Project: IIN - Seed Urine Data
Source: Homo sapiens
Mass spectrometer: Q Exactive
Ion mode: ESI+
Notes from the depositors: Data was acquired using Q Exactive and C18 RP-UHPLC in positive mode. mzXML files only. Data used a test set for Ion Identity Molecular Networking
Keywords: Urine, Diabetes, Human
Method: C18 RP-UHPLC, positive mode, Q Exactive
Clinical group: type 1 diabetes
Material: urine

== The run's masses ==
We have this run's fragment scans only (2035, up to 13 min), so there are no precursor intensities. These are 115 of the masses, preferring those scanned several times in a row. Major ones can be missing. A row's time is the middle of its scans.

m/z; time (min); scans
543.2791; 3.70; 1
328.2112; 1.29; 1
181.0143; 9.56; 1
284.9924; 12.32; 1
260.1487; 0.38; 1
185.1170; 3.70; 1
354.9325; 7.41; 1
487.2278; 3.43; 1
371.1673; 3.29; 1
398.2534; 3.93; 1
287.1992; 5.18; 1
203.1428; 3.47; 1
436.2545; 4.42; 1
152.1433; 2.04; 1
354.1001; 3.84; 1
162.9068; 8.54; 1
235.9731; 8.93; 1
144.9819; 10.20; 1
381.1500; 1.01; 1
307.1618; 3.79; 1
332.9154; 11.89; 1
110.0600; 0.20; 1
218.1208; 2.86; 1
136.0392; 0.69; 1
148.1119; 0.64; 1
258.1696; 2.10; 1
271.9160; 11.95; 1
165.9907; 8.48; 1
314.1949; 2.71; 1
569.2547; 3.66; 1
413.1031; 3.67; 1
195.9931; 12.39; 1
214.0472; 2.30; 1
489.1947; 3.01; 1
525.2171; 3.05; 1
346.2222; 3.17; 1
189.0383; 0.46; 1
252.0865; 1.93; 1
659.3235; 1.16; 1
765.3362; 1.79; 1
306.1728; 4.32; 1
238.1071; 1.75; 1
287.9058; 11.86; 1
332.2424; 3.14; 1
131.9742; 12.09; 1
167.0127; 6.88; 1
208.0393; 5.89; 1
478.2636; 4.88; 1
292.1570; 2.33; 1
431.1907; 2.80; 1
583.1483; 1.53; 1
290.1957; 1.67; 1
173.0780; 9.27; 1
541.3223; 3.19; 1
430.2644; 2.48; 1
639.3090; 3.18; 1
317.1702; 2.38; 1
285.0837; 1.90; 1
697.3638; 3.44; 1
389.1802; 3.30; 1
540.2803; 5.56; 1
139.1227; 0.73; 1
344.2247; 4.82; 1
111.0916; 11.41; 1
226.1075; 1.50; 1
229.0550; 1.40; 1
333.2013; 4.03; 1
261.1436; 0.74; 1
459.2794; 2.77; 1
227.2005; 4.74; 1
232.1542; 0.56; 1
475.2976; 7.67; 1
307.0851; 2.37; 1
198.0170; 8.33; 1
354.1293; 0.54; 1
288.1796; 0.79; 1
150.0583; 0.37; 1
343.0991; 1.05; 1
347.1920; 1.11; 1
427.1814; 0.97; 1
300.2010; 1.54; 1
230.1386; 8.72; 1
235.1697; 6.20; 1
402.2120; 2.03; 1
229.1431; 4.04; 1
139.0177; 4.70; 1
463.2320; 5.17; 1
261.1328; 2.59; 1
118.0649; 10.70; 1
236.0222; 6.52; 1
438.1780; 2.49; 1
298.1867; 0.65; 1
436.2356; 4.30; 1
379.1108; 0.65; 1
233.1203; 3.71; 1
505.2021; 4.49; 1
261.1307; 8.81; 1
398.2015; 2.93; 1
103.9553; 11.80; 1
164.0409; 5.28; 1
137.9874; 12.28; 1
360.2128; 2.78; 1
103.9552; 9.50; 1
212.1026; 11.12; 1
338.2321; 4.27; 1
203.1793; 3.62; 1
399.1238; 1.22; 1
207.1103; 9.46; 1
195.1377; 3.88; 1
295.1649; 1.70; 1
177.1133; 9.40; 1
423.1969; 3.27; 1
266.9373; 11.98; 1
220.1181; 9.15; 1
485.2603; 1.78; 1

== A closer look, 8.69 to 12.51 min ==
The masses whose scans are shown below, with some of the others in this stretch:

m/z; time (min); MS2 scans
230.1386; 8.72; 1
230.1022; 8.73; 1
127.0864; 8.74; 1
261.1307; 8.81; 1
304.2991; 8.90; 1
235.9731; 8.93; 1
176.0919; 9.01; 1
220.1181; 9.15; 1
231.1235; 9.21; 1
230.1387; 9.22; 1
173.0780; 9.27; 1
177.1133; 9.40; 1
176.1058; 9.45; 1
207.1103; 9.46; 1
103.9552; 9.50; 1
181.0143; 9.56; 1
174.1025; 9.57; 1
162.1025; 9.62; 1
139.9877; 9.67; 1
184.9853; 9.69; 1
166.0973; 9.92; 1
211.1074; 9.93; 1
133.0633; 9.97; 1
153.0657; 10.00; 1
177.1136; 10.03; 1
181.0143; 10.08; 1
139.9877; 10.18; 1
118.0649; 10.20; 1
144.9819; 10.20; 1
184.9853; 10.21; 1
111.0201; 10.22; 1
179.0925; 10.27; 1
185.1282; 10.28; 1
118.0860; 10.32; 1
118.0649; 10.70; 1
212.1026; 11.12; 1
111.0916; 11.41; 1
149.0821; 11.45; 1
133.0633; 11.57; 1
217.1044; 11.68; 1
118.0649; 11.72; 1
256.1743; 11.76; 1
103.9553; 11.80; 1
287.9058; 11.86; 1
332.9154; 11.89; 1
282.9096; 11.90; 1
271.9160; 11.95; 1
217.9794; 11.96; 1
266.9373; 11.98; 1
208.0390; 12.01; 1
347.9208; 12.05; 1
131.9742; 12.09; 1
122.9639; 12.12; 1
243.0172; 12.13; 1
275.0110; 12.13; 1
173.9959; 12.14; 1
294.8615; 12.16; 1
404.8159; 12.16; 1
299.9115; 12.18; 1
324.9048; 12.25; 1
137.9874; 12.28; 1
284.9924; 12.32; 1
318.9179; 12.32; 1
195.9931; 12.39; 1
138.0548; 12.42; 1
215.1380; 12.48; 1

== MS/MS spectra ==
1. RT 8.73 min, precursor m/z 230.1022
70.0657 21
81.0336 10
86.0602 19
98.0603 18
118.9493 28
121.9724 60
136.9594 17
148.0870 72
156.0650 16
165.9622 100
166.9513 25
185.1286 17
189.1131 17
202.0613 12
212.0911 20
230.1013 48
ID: Best ion formula, uncertain: C10H16NO5+. This spectrum alone may not be enough to confirm it.

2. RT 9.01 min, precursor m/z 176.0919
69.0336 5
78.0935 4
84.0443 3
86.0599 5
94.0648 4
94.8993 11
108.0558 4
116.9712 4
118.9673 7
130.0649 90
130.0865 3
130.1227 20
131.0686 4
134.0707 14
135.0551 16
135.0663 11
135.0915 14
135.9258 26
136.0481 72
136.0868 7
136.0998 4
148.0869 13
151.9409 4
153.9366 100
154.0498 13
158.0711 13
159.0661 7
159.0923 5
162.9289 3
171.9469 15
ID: Small ions: 159.0661 C8H7N4+, 148.0869 C8H10N3+, 135.0663 C6H7N4+, 134.0707 C7H8N3+, 69.0336 C4H5O+.

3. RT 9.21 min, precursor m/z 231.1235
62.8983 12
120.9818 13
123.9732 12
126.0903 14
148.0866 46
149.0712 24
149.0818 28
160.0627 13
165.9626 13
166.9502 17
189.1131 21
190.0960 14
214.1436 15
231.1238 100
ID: Best ion formula, uncertain: C12H15N4O+. Another ion of the same compound would help confirm this. Estimated probability 0.89.
Peaks:
231.1238 = precursor
189.1131 = C10H13N4+ (C2H2O lost)
160.0627 = C9H8N2O+•
149.0818 = C7H9N4+ (C5H6O lost)
149.0712 = C8H9N2O+ (C4H6N2 lost)
148.0866 = C8H10N3+ (C4H5NO lost)

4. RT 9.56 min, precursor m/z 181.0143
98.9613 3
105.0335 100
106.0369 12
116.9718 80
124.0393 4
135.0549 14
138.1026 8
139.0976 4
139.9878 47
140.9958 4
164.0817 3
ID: Likely inorganic or metal-containing ion. Estimated probability 0.80.

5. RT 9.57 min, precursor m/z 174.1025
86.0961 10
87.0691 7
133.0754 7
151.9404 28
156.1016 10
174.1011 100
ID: Small ions: 133.0754 C8H9N2+, 86.0961 C5H12N+. Often a marker: 86.0961 (leucine or isoleucine immonium); isomers are possible.

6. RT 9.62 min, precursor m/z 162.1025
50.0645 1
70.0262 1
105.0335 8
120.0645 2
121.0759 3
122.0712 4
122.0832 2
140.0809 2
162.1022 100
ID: Ion formula C9H12N3+; adduct and structure open. This scan alone may not settle the call.

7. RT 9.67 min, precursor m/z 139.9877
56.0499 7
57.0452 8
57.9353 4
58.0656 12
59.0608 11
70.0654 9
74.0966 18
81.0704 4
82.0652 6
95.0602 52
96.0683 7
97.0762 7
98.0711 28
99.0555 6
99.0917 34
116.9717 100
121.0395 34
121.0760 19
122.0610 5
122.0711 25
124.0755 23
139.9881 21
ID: No confident match or formula.

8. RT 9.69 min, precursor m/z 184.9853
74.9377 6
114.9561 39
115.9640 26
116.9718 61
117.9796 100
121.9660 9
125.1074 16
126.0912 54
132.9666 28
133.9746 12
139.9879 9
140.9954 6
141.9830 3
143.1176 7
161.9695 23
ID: Likely inorganic or metal-containing ion. Estimated probability 0.80.

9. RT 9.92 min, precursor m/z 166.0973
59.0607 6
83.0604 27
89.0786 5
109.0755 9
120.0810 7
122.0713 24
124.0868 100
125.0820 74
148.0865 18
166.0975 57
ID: C8H12N3O+; most likely C8H11N3O as [M+H]+. No structure assigned. Estimated probability 0.88.
Ranked candidates for C8H11N3O [M+H]+:
0.09 N-(2,5-dimethylpyrimidin-4-yl)acetamide, CC(=O)Nc1nc(C)ncc1C (in silico)
0.04 CC(=O)Nc1cnc(C)nc1C (in silico)
0.04 CC(=O)Nc1nc(C)cnc1C (in silico)
0.83 something else
Peaks:
166.0975 = precursor
148.0865 = C8H10N3+ (H2O lost)
124.0868 = C6H10N3+ (C2H2O lost)
122.0713 = C6H8N3+ (C2H4O lost)
109.0755 = C6H9N2+ (C2H3NO lost)
83.0604 = C4H7N2+ (C4H5NO lost)
59.0607 = C2H7N2+

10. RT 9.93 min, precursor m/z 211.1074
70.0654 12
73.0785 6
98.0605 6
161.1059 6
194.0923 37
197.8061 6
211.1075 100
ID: Ion formula C10H15N2O3+; adduct and structure open. This scan alone may not settle the call.

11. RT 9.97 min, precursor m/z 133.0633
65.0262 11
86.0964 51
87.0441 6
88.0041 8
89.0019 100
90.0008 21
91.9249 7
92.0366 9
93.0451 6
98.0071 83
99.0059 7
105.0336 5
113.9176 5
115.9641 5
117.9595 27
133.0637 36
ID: Small ions: 93.0451 C5H5N2+, 86.0964 C5H12N+. Often a marker: 86.0964 (leucine or isoleucine immonium); isomers are possible.

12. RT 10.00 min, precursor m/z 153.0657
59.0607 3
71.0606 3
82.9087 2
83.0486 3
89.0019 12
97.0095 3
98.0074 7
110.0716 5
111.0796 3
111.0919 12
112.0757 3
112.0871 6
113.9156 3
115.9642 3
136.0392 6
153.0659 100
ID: C7H9N2O2+; most likely C7H8N2O2 as [M+H]+. No structure assigned.

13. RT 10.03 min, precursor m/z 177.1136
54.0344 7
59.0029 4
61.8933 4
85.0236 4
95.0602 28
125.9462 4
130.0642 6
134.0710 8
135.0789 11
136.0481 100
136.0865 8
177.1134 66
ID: Best ion formula, uncertain: C9H13N4+. This scan alone may not settle the call.

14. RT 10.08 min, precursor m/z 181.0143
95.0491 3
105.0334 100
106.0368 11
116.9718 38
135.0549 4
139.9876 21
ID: Likely inorganic or metal-containing ion. Estimated probability 0.80.

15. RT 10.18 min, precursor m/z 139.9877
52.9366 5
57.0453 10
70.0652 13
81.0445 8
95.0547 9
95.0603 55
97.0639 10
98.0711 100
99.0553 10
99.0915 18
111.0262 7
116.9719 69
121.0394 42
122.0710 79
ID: Unassigned.

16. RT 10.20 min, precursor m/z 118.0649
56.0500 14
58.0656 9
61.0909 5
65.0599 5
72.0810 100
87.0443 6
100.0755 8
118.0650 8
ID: Ion formula C8H8N+; adduct and structure open. This scan alone may not settle the call.

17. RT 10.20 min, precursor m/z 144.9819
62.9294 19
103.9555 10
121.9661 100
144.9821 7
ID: Likely inorganic or metal-containing ion. Estimated probability 0.80.

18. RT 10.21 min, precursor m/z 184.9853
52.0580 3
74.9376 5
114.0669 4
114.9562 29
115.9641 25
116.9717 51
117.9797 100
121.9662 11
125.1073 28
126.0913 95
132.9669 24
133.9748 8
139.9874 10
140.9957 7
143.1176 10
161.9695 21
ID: Likely inorganic or metal-containing ion. Estimated probability 0.80.

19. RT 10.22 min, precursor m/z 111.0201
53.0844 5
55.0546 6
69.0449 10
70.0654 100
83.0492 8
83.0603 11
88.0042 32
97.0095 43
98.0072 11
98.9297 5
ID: No annotation.

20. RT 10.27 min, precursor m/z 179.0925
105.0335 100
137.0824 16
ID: C8H11N4O+; most likely C8H10N4O as [M+H]+. No structure assigned. Estimated probability 0.81.
Ranked candidates for C8H10N4O [M+H]+:
0.08 N-(diaminomethylideneamino)benzamide, NC(N)=NNC(=O)c1ccccc1
0.05 N-[(E)-C-aminocarbonohydrazonoyl]benzamide, NN=C(N)NC(=O)c1ccccc1
0.87 something else
Peaks:
137.0824 = C6H9N4+ (C2H2O lost)

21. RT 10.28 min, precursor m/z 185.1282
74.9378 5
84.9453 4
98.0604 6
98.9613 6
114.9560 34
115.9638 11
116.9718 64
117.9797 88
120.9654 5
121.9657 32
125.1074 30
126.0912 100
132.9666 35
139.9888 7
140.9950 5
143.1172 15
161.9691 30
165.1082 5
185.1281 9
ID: [M+H]+ of C9H16N2O2; best candidate, uncertain: N-[3-(2-oxopyrrolidin-1-yl)propyl]acetamide, CC(=O)NCCCN1CCCC1=O. Much of the strong signal is not assigned to this ion.

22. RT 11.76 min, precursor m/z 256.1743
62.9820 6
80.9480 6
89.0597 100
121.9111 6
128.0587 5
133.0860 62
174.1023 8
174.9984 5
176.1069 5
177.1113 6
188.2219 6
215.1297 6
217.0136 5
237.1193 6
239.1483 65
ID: Likely pentaethylene glycol, OCCOCCOCCOCCOCCO (C10H22O6, [M+NH4]+). Estimated probability 0.89.
Ranked candidates for C10H22O6 [M+NH4]+:
0.89 pentaethylene glycol, OCCOCCOCCOCCOCCO
0.11 something else
Peaks:
239.1483 = C10H23O6+ (NH3 lost)
177.1113 = C8H17O4+ (piece *CCOCCOCCOCCO)
133.0860 = C6H13O3+ (piece *CCOCCOCCO)
89.0597 = C4H9O2+ (piece *CCOCCO)

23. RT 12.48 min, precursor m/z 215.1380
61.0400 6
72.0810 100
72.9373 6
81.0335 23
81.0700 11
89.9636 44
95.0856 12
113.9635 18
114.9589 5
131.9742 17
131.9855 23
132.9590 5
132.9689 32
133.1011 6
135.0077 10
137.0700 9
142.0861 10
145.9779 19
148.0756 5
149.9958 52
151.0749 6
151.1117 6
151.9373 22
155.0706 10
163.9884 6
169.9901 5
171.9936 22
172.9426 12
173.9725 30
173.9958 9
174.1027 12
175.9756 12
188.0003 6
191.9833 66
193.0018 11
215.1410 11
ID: Small ions: 155.0706 C8H11O3+, 142.0861 C7H12NO2+, 95.0856 C7H11+, 81.0700 C6H9+, 81.0335 C5H5O+, 72.0810 C4H10N+.

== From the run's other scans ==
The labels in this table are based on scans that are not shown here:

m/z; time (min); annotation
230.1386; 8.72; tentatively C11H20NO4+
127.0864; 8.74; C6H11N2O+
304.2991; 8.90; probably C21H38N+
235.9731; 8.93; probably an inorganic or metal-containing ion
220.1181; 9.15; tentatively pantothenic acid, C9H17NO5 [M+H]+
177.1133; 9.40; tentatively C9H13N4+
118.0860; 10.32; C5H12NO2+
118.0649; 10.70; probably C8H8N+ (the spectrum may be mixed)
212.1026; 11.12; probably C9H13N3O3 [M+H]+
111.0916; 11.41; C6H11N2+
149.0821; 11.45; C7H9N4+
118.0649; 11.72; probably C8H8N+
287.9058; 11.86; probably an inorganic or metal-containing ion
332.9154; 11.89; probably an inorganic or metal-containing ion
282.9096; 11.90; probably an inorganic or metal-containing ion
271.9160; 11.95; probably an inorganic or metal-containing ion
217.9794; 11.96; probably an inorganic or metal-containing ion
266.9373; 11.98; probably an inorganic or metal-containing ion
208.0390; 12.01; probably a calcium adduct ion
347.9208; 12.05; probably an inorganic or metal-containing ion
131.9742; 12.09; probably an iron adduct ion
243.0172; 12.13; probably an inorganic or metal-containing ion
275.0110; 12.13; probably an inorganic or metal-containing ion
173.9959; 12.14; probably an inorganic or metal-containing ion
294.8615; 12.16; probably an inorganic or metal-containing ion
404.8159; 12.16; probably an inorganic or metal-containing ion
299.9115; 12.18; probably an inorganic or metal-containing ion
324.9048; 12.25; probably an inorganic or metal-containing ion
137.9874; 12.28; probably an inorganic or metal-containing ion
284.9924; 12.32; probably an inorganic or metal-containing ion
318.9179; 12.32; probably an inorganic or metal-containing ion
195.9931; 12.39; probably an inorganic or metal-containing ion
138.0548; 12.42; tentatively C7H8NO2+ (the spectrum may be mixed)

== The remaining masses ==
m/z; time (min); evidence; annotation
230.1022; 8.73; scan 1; tentatively C10H16NO5+
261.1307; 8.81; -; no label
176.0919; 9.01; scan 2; no label
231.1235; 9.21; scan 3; tentatively C12H15N4O+
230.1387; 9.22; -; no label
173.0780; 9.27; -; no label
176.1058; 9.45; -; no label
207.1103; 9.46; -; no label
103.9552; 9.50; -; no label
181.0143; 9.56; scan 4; probably an inorganic or metal-containing ion
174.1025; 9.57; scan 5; no label
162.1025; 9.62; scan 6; probably C9H12N3+
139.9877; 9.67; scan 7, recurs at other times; no label (perhaps background, or a peak's tail)
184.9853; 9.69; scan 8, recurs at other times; probably an inorganic or metal-containing ion (perhaps background, or a peak's tail)
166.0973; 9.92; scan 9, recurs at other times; probably C8H11N3O [M+H]+ (perhaps background, or a peak's tail)
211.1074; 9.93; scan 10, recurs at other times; probably C10H15N2O3+ (perhaps background, or a peak's tail)
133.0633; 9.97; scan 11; no label
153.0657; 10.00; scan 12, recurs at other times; probably C7H8N2O2 [M+H]+ (perhaps background, or a peak's tail)
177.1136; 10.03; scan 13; tentatively C9H13N4+
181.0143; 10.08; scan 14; probably an inorganic or metal-containing ion
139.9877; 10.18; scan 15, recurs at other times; no label (perhaps background, or a peak's tail)
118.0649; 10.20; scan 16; probably C8H8N+
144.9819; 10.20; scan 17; probably an inorganic or metal-containing ion
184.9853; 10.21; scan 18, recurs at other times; probably an inorganic or metal-containing ion (perhaps background, or a peak's tail)
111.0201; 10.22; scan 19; no label
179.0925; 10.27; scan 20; probably C8H10N4O [M+H]+
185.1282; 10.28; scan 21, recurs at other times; tentatively N-[3-(2-oxopyrrolidin-1-yl)propyl]acetamide, C9H16N2O2 [M+H]+ (the spectrum may be mixed) (perhaps background, or a peak's tail)
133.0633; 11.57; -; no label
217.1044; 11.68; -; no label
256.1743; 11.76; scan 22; likely pentaethylene glycol, C10H22O6 [M+NH4]+, usually a lab contaminant
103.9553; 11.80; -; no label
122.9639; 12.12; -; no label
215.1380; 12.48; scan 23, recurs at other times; no label (perhaps background, or a peak's tail)